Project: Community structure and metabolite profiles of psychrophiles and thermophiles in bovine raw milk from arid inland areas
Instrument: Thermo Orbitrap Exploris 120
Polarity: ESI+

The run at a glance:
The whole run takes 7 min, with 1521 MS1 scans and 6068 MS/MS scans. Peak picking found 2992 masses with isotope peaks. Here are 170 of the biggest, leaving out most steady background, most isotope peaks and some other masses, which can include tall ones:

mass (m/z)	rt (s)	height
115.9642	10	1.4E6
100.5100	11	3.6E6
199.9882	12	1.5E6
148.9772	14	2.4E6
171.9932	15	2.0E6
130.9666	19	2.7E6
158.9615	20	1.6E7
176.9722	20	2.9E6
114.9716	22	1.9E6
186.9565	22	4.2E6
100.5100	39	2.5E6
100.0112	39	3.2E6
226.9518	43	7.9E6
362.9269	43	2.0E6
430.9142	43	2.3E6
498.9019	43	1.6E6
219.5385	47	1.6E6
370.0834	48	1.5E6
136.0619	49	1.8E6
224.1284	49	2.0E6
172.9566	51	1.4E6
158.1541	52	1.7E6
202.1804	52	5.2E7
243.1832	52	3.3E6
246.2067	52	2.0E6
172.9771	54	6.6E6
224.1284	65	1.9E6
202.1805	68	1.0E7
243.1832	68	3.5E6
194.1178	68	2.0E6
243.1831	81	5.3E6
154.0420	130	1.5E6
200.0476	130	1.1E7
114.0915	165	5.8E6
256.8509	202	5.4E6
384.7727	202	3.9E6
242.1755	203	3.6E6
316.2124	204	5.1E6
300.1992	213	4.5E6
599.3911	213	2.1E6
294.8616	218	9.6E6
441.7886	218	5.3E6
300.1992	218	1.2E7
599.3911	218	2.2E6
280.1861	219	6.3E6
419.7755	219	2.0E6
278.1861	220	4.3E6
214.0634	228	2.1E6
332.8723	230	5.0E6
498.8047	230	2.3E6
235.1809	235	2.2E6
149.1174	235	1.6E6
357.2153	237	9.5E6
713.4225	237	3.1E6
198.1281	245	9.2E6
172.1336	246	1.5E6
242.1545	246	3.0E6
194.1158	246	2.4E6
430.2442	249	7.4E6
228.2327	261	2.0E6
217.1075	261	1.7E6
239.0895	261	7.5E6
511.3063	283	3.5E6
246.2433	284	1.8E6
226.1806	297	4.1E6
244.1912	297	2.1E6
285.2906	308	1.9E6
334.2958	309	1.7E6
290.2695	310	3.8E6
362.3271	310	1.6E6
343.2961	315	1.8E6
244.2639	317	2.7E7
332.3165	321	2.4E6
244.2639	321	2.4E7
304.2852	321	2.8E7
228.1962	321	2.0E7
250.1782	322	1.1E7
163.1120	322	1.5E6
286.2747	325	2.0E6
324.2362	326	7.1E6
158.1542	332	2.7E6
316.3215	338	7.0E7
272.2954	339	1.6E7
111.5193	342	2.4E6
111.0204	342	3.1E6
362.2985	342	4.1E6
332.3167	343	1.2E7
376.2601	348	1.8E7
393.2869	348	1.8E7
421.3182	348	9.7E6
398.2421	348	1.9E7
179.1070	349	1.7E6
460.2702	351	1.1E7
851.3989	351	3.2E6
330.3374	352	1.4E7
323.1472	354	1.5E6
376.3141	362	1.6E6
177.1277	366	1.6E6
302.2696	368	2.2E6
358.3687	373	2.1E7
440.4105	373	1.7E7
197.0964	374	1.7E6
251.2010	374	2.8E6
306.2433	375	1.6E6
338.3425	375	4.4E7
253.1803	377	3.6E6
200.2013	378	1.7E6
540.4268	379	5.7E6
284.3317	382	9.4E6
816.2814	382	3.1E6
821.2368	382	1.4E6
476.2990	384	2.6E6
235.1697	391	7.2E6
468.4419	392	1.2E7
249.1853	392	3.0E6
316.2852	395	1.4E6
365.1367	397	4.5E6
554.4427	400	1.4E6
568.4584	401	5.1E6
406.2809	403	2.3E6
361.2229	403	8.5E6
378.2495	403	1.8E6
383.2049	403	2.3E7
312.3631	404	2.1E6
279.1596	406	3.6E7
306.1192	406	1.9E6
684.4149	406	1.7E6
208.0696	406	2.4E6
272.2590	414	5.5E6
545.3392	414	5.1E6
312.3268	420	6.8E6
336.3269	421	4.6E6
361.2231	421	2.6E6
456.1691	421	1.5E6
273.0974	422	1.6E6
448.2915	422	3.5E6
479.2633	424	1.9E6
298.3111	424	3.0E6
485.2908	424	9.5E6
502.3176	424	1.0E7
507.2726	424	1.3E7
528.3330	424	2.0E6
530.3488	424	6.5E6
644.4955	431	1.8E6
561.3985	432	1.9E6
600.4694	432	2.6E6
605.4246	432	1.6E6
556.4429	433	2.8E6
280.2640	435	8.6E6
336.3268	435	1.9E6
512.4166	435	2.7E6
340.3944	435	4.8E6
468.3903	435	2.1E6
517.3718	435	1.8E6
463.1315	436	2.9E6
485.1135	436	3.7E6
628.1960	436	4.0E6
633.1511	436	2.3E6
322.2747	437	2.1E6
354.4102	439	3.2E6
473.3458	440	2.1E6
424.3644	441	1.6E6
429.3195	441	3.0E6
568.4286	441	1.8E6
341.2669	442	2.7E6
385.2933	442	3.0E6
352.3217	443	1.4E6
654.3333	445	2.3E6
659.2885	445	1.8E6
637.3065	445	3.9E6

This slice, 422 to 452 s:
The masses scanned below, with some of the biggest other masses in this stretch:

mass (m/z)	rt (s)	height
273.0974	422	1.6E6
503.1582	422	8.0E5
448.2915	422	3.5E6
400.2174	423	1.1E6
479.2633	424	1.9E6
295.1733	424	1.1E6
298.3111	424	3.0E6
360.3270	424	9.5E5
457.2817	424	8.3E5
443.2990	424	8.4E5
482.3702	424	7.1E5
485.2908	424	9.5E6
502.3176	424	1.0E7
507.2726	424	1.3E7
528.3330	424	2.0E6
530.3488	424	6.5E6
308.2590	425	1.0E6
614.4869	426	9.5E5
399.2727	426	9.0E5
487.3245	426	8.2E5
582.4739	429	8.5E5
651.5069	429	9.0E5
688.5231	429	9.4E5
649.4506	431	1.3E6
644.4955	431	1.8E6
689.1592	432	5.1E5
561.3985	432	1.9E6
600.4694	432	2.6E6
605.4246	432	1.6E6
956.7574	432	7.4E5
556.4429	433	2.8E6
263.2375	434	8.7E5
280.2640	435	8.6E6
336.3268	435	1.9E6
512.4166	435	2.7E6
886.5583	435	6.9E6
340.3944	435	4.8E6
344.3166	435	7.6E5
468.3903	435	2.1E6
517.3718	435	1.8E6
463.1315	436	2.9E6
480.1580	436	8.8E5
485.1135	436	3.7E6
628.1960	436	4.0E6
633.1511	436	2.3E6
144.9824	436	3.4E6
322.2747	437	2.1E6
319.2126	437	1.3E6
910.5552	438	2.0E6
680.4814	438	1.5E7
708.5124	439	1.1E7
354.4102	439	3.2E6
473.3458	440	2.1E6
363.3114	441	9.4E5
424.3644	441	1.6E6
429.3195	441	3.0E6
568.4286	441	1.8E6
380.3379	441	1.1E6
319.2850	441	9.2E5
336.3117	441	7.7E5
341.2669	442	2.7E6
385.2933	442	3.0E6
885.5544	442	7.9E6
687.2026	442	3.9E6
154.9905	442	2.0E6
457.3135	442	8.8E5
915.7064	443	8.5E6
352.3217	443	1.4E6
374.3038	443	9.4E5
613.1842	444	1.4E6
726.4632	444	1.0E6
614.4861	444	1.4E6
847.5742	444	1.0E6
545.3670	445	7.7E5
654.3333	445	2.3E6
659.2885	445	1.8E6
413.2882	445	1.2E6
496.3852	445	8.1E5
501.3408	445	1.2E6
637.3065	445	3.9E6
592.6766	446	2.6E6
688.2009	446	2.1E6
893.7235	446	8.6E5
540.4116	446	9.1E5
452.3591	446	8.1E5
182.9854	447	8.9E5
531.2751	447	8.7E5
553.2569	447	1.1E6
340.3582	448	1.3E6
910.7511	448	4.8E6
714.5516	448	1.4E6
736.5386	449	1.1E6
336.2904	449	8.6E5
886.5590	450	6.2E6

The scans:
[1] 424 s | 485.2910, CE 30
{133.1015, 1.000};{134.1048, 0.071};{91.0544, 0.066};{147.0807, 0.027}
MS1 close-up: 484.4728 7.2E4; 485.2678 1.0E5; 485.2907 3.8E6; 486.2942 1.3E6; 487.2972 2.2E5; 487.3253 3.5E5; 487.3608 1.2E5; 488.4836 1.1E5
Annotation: Level 3: C29H40O6 | [M+H]+ | O1C(c2ccc(CCC)cc2)OC2C(CCC)OC(c3ccc(CCC)cc3)OC2C1C(O)CO or isomer.
Annotated peaks: 147.0807 C10H11O+; 133.1015 C10H13+; 91.0544 C7H7+

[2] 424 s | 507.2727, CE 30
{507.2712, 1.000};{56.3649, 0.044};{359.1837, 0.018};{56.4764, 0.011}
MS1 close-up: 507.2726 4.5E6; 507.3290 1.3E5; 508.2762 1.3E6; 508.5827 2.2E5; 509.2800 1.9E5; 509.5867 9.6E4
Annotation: Elutes with scan 1, and together they fit one molecule, C29H40O6, as [M+H]+ there and [M+Na]+ here. The ion is then C29H40NaO6+.

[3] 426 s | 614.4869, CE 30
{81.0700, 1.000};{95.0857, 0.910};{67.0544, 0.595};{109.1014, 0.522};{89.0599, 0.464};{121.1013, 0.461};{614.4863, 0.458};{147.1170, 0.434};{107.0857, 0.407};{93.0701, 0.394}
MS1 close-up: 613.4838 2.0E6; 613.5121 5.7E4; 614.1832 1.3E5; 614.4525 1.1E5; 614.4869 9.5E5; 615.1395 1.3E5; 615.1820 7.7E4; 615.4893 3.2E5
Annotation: Best ion formula, uncertain: C39H65O5+.

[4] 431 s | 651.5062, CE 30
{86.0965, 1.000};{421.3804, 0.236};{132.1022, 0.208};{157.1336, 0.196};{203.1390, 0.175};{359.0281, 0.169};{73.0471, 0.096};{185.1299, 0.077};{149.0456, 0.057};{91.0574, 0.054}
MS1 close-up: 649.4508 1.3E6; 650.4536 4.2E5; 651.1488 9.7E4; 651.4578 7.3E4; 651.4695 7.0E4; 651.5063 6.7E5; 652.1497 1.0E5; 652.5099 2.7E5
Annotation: Best ion formula, uncertain: C36H67N4O6+. (p = 0.66).
Annotated peaks: 421.3804 C26H49N2O2+; 203.1390 C9H19N2O3+; 157.1336 C8H17N2O+; 132.1022 C6H14NO2+; 86.0965 C5H12N+

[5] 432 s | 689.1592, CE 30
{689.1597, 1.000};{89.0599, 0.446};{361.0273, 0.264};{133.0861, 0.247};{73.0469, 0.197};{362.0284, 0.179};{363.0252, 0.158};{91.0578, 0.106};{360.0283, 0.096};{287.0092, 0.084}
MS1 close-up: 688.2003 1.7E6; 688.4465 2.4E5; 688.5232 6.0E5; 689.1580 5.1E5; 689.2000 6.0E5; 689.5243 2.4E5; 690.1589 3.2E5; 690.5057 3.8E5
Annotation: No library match. Formula: undetermined. Fragments with one fitting formula: 133.0861 C6H13O3+, 89.0599 C4H9O2+. The spectrum may be mixed.

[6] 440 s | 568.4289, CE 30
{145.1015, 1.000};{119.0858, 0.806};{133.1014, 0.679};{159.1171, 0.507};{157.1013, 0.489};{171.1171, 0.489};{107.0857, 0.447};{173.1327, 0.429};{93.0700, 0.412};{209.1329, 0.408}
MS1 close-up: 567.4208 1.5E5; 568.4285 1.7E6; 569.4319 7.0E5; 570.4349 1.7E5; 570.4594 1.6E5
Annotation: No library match. Formula candidates: C36H59NO2P+, score 0.30. Fragments with one fitting formula: 173.1327 C13H17+, 171.1171 C13H15+, 159.1171 C12H15+, 157.1013 C12H13+, 145.1015 C11H13+, 133.1014 C10H13+, 119.0858 C9H11+, 107.0857 C8H11+, 93.0700 C7H9+.

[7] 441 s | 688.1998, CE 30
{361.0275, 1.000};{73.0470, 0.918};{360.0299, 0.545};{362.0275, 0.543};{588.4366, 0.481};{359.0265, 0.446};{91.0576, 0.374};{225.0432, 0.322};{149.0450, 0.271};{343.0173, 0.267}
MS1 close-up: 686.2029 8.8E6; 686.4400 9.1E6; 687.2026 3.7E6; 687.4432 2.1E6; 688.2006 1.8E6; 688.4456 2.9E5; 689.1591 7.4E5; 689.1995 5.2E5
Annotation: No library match. Formula: undetermined. Fragments with one fitting formula: 149.0450 C5H9O5+. The spectrum may be mixed.

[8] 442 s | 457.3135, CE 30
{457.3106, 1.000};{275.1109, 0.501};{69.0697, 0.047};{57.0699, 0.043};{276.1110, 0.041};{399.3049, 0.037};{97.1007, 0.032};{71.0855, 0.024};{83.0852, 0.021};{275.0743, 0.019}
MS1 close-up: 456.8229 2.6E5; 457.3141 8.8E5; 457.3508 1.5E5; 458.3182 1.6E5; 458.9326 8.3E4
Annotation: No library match. Formula candidates: C23H46NaO7+, score 0.10. Fragments with one fitting formula: 69.0697 C5H9+, 57.0699 C4H9+.

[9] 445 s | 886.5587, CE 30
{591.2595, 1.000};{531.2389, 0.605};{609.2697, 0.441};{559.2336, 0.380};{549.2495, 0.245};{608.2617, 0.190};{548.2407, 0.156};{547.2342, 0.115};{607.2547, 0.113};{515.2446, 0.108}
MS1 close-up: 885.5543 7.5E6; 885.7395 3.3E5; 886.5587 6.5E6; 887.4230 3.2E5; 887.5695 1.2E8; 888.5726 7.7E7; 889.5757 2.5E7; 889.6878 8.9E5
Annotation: [M+H]+ of C55H72N4O6; a weak lead is Pheophytin-b, C=Cc1c(C)c2cc3nc(c4c5[nH]c(cc6nc(cc1[nH]2)C(C=O)=C6CC)c(C)c5C(=O)C4C(=O)OC)C(CCC(=O)OCC=C(C)CCCC(C)CCCC(C)CCCC(C)C)C3C or something close to it. The selected precursor is its M+1 isotope peak. (p = 0.61)

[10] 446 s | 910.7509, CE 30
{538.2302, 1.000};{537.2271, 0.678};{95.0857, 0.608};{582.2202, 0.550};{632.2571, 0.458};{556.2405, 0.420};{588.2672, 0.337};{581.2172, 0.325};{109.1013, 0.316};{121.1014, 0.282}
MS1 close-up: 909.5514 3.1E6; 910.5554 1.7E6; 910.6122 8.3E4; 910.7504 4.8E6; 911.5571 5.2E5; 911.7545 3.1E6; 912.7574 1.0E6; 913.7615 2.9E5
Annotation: Ion formula C57H100NO7+; adduct and structure open. Much of the strong signal is not assigned to this ion.

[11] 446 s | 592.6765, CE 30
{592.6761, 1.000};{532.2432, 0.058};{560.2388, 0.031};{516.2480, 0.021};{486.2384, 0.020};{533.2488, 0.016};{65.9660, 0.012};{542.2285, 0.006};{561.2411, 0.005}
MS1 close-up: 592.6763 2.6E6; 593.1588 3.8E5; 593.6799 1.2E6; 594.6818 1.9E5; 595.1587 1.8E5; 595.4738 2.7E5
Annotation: Likely siloxane background ion. A better scan would help confirm this. (p = 0.93)

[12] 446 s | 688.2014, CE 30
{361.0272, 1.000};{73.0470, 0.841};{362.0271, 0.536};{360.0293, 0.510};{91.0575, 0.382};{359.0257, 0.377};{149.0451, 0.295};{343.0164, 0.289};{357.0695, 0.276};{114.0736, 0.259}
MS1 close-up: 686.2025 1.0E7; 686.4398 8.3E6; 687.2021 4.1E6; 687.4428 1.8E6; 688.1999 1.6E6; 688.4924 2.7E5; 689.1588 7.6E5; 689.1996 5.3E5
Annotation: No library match. Formula: undetermined. Fragments with one fitting formula: 149.0451 C5H9O5+. The spectrum may be mixed.

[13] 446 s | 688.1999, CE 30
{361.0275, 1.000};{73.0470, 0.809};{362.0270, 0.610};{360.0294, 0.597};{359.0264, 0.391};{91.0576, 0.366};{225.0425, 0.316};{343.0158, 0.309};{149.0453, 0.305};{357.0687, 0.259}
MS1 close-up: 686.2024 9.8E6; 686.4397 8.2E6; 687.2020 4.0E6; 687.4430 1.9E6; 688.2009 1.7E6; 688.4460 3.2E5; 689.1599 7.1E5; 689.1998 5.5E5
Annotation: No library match. Formula: undetermined. The spectrum may be mixed.

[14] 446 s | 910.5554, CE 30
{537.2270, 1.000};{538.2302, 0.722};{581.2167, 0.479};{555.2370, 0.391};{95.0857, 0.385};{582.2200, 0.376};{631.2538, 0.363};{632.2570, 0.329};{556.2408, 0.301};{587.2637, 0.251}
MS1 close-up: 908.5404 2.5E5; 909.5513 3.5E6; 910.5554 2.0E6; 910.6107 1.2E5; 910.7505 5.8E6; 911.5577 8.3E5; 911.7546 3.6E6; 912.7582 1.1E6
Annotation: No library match. Formula: undetermined. Fragments with one fitting formula: 95.0857 C7H11+. The spectrum may be mixed.

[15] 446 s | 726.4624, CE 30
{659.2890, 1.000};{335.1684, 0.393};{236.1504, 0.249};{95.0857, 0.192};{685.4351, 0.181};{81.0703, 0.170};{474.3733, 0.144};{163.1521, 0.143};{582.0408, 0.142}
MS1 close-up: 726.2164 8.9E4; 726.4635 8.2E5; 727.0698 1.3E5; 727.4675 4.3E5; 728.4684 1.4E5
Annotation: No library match. Formula: undetermined. Fragments with one fitting formula: 95.0857 C7H11+, 81.0703 C6H9+.

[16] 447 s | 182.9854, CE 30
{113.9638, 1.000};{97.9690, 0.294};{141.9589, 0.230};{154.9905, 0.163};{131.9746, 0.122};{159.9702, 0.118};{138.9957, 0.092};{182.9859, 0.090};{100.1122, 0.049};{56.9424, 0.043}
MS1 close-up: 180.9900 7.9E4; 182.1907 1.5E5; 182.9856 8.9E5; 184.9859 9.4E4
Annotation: Likely inorganic or metal-containing ion. (p = 0.80)

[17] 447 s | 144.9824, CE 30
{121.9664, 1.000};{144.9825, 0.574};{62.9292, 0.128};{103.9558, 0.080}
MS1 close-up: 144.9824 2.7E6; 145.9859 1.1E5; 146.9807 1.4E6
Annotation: Likely inorganic or metal-containing ion. (p = 0.80)

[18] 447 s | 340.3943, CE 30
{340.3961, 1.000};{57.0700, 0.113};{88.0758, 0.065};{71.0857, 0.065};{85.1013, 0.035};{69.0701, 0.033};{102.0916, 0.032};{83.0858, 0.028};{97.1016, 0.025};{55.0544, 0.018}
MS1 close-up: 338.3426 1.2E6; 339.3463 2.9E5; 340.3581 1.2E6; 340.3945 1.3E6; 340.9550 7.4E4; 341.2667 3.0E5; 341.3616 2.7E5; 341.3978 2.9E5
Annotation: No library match. Formula: undetermined. Fragments with one fitting formula: 102.0916 C5H12NO+, 97.1016 C7H13+, 88.0758 C4H10NO+, 85.1013 C6H13+, 83.0858 C6H11+, 71.0857 C5H11+, 69.0701 C5H9+, 57.0700 C4H9+, 55.0544 C4H7+. The spectrum may be mixed.

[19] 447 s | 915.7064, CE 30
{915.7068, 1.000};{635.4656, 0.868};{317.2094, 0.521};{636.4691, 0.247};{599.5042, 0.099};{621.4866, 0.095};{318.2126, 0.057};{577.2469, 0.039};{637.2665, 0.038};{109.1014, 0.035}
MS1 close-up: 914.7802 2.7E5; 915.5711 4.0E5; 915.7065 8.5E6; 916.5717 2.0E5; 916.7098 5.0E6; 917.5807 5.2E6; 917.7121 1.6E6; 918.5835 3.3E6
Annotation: Best ion formula, uncertain: C57H96NaO7+. (p = 0.68).
Annotated peaks: 915.7068 precursor; 317.2094 C18H30NaO3+; 109.1014 C8H13+

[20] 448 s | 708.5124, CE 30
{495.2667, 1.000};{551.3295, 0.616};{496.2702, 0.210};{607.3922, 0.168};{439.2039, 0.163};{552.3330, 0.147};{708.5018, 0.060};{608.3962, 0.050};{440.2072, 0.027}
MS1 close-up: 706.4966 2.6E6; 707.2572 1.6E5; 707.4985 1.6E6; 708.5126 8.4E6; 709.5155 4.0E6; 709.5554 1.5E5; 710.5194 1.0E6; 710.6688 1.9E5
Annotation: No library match. Formula candidates: C44H71NO4P+, score 0.30.

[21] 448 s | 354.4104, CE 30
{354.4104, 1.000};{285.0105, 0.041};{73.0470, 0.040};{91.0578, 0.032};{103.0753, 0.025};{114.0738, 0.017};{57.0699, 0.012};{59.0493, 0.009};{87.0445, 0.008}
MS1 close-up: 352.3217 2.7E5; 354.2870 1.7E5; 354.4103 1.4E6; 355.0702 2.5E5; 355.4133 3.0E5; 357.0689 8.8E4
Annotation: Likely siloxane background ion. (p = 0.95)

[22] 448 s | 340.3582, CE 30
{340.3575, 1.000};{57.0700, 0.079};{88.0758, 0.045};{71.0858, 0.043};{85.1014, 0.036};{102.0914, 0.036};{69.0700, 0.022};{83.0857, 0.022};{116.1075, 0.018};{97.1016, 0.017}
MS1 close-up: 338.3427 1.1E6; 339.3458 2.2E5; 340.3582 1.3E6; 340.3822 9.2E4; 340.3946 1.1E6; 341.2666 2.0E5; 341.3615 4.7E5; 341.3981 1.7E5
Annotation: Likely formula C22H45NO ([M+H]+, ion C22H46NO+). (p = 0.78).
Annotated peaks: 340.3575 precursor; 116.1075 C6H14NO+; 102.0914 C5H12NO+; 97.1016 C7H13+; 88.0758 C4H10NO+; 85.1014 C6H13+; 83.0857 C6H11+; 71.0858 C5H11+; 69.0700 C5H9+; 57.0700 C4H9+
Chance of each structure for C22H45NO [M+H]+: Docosanamide, CCCCCCCCCCCCCCCCCCCCCC(N)=O, p=0.34; not listed, p=0.66

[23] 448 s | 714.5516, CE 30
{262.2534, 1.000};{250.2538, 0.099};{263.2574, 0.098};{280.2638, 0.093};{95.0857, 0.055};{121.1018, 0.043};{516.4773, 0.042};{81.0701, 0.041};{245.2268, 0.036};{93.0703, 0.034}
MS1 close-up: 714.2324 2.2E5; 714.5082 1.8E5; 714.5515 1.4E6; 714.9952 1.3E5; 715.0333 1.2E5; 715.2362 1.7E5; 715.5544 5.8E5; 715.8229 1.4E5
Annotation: A weak lead: HexCer 34:2;O3, C40H75NO9, [M+H]+. (p = 0.64).
Annotated peaks: 516.4773 C34H62NO2+; 280.2638 C18H34NO+; 262.2534 C18H32N+; 250.2538 C17H32N+; 121.1018 C9H13+; 95.0857 C7H11+; 81.0701 C6H9+

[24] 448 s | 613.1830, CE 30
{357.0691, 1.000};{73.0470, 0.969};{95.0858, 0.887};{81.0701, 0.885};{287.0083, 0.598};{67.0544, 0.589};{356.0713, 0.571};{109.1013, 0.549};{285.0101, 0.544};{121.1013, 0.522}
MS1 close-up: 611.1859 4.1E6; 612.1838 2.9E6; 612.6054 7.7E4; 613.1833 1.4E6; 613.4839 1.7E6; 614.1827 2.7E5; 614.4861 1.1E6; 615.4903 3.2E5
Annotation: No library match. Formula: undetermined. Fragments with one fitting formula: 121.1013 C9H13+, 109.1013 C8H13+, 95.0858 C7H11+, 81.0701 C6H9+, 67.0544 C5H7+. The spectrum may be mixed.

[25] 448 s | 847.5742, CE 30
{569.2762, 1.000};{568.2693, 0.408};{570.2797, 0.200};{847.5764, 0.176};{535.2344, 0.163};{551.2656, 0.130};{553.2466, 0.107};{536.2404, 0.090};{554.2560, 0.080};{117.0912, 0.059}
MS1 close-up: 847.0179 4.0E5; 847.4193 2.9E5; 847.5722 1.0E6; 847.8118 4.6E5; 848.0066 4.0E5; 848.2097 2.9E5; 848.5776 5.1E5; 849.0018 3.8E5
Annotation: [M+H]+ of C53H74N4O5; a weak lead is COC(=O)C1C(=O)c2c3[nH]c(c2C)C=c2[nH]c(c(C)c2C)=Cc2[nH]c(c(C)c2C)C=C2NC(=C31)C(CCC(=O)OCC=C(C)CCCC(C)CCCC(C)CCCC(C)C)C2C or something close to it. (p = 0.50) The spectrum may be mixed.
Annotated peaks: 847.5764 precursor; 569.2762 C33H37N4O5+; 568.2693 C33H36N4O5+•; 553.2466 C32H33N4O5+; 551.2656 C33H35N4O4+; 535.2344 C32H31N4O4+; 117.0912 C6H13O2+

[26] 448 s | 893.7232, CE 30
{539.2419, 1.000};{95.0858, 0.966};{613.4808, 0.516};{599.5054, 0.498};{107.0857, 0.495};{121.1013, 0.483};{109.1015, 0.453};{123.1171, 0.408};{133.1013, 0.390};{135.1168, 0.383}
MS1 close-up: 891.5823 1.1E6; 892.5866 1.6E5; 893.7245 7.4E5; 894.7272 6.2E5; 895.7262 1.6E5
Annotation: Best ion formula, uncertain: C57H97O7+. This ion alone may not settle the call. (p = 0.83).
Annotated peaks: 599.5054 C39H67O4+; 135.1168 C10H15+; 133.1013 C10H13+; 123.1171 C9H15+; 121.1013 C9H13+; 109.1015 C8H13+; 107.0857 C8H11+; 95.0858 C7H11+

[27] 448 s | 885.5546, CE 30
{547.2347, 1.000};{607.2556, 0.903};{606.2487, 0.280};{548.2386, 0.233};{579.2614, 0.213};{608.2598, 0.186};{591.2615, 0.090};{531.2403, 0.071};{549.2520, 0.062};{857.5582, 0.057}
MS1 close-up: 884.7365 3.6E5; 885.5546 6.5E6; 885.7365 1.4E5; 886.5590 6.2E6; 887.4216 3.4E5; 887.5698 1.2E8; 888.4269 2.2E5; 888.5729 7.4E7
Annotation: Likely formula C55H72N4O6 ([M+H]+, ion C55H73N4O6+). (p = 0.88).
Annotated peaks: 857.5582 C54H73N4O5+ loss of CO; 607.2556 C35H35N4O6+; 606.2487 C35H34N4O6+•; 591.2615 C35H35N4O5+; 579.2614 C34H35N4O5+; 547.2347 C33H31N4O4+; 531.2403 C33H31N4O3+

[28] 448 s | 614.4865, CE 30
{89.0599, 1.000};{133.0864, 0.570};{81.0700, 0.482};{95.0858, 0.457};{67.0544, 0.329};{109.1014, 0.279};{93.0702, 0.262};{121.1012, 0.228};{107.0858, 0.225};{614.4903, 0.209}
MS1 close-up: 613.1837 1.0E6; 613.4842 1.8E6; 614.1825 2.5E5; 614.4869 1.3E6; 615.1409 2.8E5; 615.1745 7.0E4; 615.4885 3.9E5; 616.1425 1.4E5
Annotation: Best ion formula, uncertain: C39H65O5+.

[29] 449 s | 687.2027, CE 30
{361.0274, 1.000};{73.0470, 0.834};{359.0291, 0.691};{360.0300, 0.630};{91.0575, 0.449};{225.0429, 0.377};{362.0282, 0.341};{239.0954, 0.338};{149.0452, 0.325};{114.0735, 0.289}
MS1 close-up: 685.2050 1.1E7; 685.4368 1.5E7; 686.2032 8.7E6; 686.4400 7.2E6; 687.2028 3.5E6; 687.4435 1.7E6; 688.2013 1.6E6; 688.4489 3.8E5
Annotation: Likely siloxane background ion. (p = 0.95) The spectrum may be mixed.

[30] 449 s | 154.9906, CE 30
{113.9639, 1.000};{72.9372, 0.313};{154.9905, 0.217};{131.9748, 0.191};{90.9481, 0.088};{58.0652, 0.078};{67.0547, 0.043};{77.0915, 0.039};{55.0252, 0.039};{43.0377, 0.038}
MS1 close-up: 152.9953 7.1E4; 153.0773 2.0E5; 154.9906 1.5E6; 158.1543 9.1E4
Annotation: Likely inorganic or metal-containing ion. (p = 0.80)

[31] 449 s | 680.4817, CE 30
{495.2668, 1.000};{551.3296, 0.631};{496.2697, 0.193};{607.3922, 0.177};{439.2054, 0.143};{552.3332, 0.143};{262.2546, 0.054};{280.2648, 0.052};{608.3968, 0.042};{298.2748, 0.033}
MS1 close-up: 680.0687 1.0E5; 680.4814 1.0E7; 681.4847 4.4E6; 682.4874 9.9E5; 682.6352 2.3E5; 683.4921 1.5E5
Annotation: [M+NH4]+ of C42H63O4P; a weak lead is Tris(2,4-di-tert-butylphenyl)phosphate, CC(C)(C)c1ccc(OP(=O)(Oc2ccc(C(C)(C)C)cc2C(C)(C)C)Oc2ccc(C(C)(C)C)cc2C(C)(C)C)c(C(C)(C)C)c1 or something close to it. (p = 0.65).
Annotated peaks: 607.3922 C38H56O4P+ loss of C4H11N; 551.3296 C34H48O4P+; 495.2668 C30H40O4P+; 439.2054 C26H32O4P+; 280.2648 C18H34NO+
Chance of each structure for C42H63O4P [M+NH4]+: Tris(2,4-di-tert-butylphenyl)phosphate, CC(C)(C)c1ccc(OP(=O)(Oc2ccc(C(C)(C)C)cc2C(C)(C)C)Oc2ccc(C(C)(C)C)cc2C(C)(C)C)c(C(C)(C)C)c1, p=0.43; tris(3,5-ditert-butylphenyl) phosphate, CC(C)(C)c1cc(OP(=O)(Oc2cc(C(C)(C)C)cc(C(C)(C)C)c2)Oc2cc(C(C)(C)C)cc(C(C)(C)C)c2)cc(C(C)(C)C)c1, p=0.05; not listed, p=0.52

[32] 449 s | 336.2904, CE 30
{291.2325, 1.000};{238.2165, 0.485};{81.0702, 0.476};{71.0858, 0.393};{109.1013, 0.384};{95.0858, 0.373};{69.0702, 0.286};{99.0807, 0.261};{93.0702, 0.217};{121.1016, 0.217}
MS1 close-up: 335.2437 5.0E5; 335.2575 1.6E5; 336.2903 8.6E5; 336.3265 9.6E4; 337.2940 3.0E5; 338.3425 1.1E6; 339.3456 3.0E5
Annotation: Likely formula C21H37NO2 ([M+H]+, ion C21H38NO2+). (p = 0.70).
Annotated peaks: 291.2325 C19H31O2+ loss of C2H7N; 238.2165 C15H28NO+ loss of C6H10O; 121.1016 C9H13+; 109.1013 C8H13+; 99.0807 C6H11O+; 95.0858 C7H11+; 93.0702 C7H9+; 81.0702 C6H9+; 71.0858 C5H11+; 69.0702 C5H9+

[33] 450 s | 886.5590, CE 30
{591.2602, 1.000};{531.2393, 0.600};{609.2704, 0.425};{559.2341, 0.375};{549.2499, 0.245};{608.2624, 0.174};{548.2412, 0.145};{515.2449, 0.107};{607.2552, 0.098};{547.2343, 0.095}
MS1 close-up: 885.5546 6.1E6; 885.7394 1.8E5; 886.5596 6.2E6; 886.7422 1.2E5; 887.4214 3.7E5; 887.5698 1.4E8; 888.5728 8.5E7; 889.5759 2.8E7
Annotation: [M+H]+ of C55H72N4O6; a weak lead is Pheophytin-b, C=Cc1c(C)c2cc3nc(c4c5[nH]c(cc6nc(cc1[nH]2)C(C=O)=C6CC)c(C)c5C(=O)C4C(=O)OC)C(CCC(=O)OCC=C(C)CCCC(C)CCCC(C)CCCC(C)C)C3C or something close to it. (p = 0.61) Likely class: Tetrapyrroles and derivatives. The selected precursor is its M+1 isotope peak.

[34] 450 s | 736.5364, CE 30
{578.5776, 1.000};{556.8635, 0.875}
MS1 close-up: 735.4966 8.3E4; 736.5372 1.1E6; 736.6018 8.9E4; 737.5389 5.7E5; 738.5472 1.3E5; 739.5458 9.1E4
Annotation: Ion formula C40H75NNaO9+; adduct and structure open. This ion alone may not settle the call. Much of the strong signal is not assigned to this ion.

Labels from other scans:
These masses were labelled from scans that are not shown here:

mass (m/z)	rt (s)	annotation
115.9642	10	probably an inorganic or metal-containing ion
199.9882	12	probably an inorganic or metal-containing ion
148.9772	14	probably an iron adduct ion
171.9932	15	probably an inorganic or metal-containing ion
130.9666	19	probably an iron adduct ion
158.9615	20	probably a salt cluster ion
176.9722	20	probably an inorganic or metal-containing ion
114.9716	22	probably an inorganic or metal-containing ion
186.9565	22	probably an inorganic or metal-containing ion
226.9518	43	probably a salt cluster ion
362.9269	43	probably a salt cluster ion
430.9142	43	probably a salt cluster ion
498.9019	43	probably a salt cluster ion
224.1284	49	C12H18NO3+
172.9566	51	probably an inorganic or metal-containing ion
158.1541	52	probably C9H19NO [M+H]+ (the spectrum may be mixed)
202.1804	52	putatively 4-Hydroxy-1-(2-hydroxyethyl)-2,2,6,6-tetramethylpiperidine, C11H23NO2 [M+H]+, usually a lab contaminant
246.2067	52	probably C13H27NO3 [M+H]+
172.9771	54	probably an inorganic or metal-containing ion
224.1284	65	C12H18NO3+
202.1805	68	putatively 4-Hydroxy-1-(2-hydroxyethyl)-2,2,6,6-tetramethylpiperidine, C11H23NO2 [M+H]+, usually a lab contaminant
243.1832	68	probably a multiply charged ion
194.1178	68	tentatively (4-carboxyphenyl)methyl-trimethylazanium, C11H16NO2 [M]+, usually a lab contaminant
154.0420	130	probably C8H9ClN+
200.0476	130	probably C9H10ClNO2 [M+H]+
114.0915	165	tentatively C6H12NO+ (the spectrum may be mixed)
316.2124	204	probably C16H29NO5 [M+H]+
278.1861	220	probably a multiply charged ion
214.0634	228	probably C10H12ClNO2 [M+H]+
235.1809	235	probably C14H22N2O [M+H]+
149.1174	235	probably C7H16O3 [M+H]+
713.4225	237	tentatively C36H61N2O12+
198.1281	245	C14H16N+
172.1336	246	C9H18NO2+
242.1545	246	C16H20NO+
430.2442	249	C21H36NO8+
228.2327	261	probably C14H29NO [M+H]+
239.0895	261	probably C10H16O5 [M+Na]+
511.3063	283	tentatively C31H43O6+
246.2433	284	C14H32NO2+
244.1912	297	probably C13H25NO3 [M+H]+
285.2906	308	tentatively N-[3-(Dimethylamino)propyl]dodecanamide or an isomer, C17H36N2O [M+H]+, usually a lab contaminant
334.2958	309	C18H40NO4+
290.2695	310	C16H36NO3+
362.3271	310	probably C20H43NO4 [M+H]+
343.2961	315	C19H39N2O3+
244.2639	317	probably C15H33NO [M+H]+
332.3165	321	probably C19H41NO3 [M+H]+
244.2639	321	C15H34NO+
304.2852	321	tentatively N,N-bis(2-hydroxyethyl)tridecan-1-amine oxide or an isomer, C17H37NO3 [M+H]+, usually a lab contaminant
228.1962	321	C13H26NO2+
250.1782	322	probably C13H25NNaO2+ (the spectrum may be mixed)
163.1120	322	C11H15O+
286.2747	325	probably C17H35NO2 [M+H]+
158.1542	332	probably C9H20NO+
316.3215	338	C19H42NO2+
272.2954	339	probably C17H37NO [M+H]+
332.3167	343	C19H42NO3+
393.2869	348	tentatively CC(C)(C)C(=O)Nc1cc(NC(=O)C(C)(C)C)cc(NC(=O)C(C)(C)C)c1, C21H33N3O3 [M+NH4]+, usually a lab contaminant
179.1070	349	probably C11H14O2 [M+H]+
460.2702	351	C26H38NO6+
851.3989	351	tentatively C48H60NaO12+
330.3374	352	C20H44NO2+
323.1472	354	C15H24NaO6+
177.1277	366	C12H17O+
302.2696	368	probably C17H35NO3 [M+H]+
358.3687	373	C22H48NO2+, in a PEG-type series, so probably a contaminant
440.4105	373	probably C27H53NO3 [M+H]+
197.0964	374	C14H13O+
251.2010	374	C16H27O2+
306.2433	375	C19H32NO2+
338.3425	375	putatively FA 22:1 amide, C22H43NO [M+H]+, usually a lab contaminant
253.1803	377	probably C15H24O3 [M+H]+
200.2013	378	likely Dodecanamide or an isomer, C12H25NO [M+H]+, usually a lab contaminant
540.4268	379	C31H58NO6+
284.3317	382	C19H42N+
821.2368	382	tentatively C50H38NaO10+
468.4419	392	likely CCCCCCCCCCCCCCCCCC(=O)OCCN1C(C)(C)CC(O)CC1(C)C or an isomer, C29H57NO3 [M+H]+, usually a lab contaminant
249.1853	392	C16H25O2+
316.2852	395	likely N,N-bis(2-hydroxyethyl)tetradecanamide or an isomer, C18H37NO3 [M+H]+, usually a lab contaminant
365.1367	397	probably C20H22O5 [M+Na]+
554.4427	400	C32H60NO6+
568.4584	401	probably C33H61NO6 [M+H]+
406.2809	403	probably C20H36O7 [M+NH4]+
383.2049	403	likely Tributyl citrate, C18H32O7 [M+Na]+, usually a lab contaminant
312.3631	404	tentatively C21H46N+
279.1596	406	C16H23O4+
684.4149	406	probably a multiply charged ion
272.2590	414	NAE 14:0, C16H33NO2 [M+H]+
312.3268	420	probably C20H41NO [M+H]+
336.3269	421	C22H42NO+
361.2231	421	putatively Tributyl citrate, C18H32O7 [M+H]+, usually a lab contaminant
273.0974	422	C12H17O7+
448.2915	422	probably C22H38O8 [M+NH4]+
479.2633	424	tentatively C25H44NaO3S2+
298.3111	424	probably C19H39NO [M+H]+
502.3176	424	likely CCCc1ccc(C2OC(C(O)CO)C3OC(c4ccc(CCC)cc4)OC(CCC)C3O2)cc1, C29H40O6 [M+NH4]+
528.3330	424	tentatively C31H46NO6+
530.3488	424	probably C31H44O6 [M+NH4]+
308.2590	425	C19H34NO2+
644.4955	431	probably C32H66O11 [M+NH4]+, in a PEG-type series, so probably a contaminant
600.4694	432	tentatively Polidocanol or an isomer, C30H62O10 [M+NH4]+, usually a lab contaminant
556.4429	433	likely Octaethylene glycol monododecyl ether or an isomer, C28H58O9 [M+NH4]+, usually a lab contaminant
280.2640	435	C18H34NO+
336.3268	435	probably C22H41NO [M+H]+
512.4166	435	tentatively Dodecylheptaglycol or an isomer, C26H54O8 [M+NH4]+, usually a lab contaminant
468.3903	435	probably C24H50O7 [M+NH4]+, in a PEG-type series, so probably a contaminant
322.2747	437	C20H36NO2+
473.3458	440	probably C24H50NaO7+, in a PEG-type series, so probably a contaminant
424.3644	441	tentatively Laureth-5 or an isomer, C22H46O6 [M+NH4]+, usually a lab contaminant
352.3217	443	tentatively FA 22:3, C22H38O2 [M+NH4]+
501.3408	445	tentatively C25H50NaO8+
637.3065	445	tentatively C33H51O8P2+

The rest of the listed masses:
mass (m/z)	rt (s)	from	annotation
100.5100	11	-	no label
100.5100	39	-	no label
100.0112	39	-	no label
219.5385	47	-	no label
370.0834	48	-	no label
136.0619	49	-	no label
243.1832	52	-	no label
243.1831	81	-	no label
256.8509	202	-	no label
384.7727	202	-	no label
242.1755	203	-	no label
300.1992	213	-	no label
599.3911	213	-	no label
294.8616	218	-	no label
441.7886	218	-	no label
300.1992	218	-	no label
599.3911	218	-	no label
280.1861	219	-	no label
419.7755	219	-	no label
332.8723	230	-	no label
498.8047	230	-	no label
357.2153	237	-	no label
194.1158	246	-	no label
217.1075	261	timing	probably [M+H]+ of the molecule that gives 239.0895 (C10H16O5)
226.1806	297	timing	probably [M+H-H2O]+ of the molecule that gives 244.1912 (C13H25NO3)
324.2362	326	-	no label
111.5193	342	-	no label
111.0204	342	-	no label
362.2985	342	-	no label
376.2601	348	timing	probably [M+H]+ of the molecule that gives 393.2869 (C21H33N3O3), usually a lab contaminant
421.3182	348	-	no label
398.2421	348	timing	probably [M+Na]+ of the molecule that gives 393.2869 (C21H33N3O3), usually a lab contaminant
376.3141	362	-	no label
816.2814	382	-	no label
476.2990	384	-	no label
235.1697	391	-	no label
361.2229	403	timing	probably [M+H]+ of the molecule that gives 383.2049 (likely Tributyl citrate), usually a lab contaminant
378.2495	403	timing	probably [M+NH4]+ of the molecule that gives 383.2049 (likely Tributyl citrate), usually a lab contaminant
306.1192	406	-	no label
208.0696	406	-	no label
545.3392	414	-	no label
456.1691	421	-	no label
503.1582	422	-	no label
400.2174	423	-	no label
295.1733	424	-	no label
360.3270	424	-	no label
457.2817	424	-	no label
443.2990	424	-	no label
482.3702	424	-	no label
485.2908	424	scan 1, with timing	probably [M+H]+ of the molecule that gives 502.3176 (C29H40O6)
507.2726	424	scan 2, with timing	probably [M+Na]+ of the molecule that gives 502.3176 (C29H40O6)
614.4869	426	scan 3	perhaps an isotope peak of C39H65O5+
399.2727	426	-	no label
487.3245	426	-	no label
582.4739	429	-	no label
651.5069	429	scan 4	tentatively C36H67N4O6+
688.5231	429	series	probably an ethoxylated polymer, one of a series with steps of C2H4O
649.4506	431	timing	probably [M+Na]+ of the molecule that gives 644.4955 (C32H66O11), in a PEG-type series, so probably a contaminant
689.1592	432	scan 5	no label
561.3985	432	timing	probably [M+Na]+ of the molecule that gives 556.4429 (likely Octaethylene glycol monododecyl ether or an isomer), usually a lab contaminant
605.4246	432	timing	probably [M+Na]+ of the molecule that gives 600.4694 (tentatively Polidocanol or an isomer), usually a lab contaminant
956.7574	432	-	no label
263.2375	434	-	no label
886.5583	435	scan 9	perhaps an isotope peak of C55H73N4O6+
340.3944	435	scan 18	no label
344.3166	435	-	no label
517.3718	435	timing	probably [M+Na]+ of the molecule that gives 512.4166 (tentatively Dodecylheptaglycol or an isomer), usually a lab contaminant
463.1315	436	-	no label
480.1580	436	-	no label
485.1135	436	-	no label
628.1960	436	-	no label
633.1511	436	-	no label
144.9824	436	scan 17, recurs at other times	probably an inorganic or metal-containing ion (perhaps background, or a peak's tail)
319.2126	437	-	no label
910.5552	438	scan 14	no label
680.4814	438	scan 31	tentatively Tris(2,4-di-tert-butylphenyl)phosphate or an isomer, C42H63O4P [M+NH4]+, usually a lab contaminant
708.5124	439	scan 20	no label
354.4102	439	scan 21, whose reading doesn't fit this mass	no label
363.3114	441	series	probably an ethoxylated polymer, one of a series with steps of C2H4O
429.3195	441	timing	probably [M+Na]+ of the molecule that gives 424.3644 (tentatively Laureth-5 or an isomer), usually a lab contaminant
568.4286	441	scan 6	no label
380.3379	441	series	probably an ethoxylated polymer, one of a series with steps of C2H4O
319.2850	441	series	probably an ethoxylated polymer, one of a series with steps of C2H4O
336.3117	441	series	probably an ethoxylated polymer, one of a series with steps of C2H4O
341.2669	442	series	probably an ethoxylated polymer, one of a series with steps of C2H4O
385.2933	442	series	probably an ethoxylated polymer, one of a series with steps of C2H4O
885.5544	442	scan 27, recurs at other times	probably C55H72N4O6 [M+H]+ (perhaps background, or a peak's tail)
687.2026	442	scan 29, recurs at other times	probably a siloxane background ion (perhaps background, or a peak's tail)
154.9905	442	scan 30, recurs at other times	probably an inorganic or metal-containing ion (perhaps background, or a peak's tail)
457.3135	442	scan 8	no label
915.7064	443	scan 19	tentatively C57H96NaO7+
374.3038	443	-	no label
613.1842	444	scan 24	no label
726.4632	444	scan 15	no label
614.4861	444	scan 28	perhaps an isotope peak of C39H65O5+
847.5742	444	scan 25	tentatively COC(=O)C1C(=O)c2c3[nH]c(c2C)C=c2[nH]c(c(C)c2C)=Cc2[nH]c(c(C)c2C)C=C2NC(=C31)C(CCC(=O)OCC=C(C)CCCC(C)CCCC(C)CCCC(C)C)C2C or an isomer, C53H74N4O5 [M+H]+ (the spectrum may be mixed)
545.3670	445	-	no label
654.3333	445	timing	probably [M+NH4]+ of the molecule that gives 637.3065 (tentatively C33H50O8P2)
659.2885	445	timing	probably [M+Na]+ of the molecule that gives 637.3065 (tentatively C33H50O8P2)
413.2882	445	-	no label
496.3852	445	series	probably an ethoxylated polymer, one of a series with steps of C2H4O
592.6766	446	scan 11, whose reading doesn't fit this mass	no label
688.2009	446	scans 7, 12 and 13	no label
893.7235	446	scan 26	tentatively C57H97O7+
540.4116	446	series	probably an ethoxylated polymer, one of a series with steps of C2H4O
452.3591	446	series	probably an ethoxylated polymer, one of a series with steps of C2H4O
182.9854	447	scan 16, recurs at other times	probably an inorganic or metal-containing ion (perhaps background, or a peak's tail)
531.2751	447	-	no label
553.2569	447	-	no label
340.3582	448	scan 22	probably C22H45NO [M+H]+
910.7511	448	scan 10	probably C57H100NO7+ (the spectrum may be mixed)
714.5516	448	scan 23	tentatively HexCer 34:2;O3, C40H75NO9 [M+H]+
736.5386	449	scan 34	probably C40H75NNaO9+ (the spectrum may be mixed)
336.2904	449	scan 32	probably C21H37NO2 [M+H]+
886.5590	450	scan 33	perhaps an isotope peak of C55H73N4O6+

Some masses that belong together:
- At 261 s, 2 masses probably come from one molecule, C10H16O5: 239.0895 [M+Na]+ and 217.1075 [M+H]+.
- At 297 s, 2 masses probably come from one molecule, C13H25NO3: 244.1912 [M+H]+ and 226.1806 [M+H-H2O]+.
- At 348 s, 3 masses probably come from one molecule, tentatively CC(C)(C)C(=O)Nc1cc(NC(=O)C(C)(C)C)cc(NC(=O)C(C)(C)C)c1 (C21H33N3O3), usually a lab contaminant: 393.2869 [M+NH4]+, 376.2601 [M+H]+ and 398.2421 [M+Na]+.
- At 403 s, 3 masses probably come from one molecule, likely Tributyl citrate (C18H32O7), usually a lab contaminant: 383.2049 [M+Na]+, 361.2229 [M+H]+ and 378.2495 [M+NH4]+.
- At 424 s, 3 masses probably come from one molecule, likely CCCc1ccc(C2OC(C(O)CO)C3OC(c4ccc(CCC)cc4)OC(CCC)C3O2)cc1 (C29H40O6): 502.3176 [M+NH4]+, 485.2908 [M+H]+ and 507.2726 [M+Na]+.
- At 431 s, 2 masses probably come from one molecule, C32H66O11, in a PEG-type series, so probably a contaminant: 644.4955 [M+NH4]+ and 649.4506 [M+Na]+.
- At 432 s, 2 masses probably come from one molecule, tentatively Polidocanol or an isomer (C30H62O10), usually a lab contaminant: 600.4694 [M+NH4]+ and 605.4246 [M+Na]+.
- At 433 s, 2 masses probably come from one molecule, likely Octaethylene glycol monododecyl ether or an isomer (C28H58O9), usually a lab contaminant: 556.4429 [M+NH4]+ and 561.3985 [M+Na]+.
- At 435 s, 2 masses probably come from one molecule, tentatively Dodecylheptaglycol or an isomer (C26H54O8), usually a lab contaminant: 512.4166 [M+NH4]+ and 517.3718 [M+Na]+.
- At 441 s, 2 masses probably come from one molecule, tentatively Laureth-5 or an isomer (C22H46O6), usually a lab contaminant: 424.3644 [M+NH4]+ and 429.3195 [M+Na]+.
- At 445 s, 3 masses probably come from one molecule, C33H50O8P2: 637.3065 [M+H]+, 659.2885 [M+Na]+ and 654.3333 [M+NH4]+.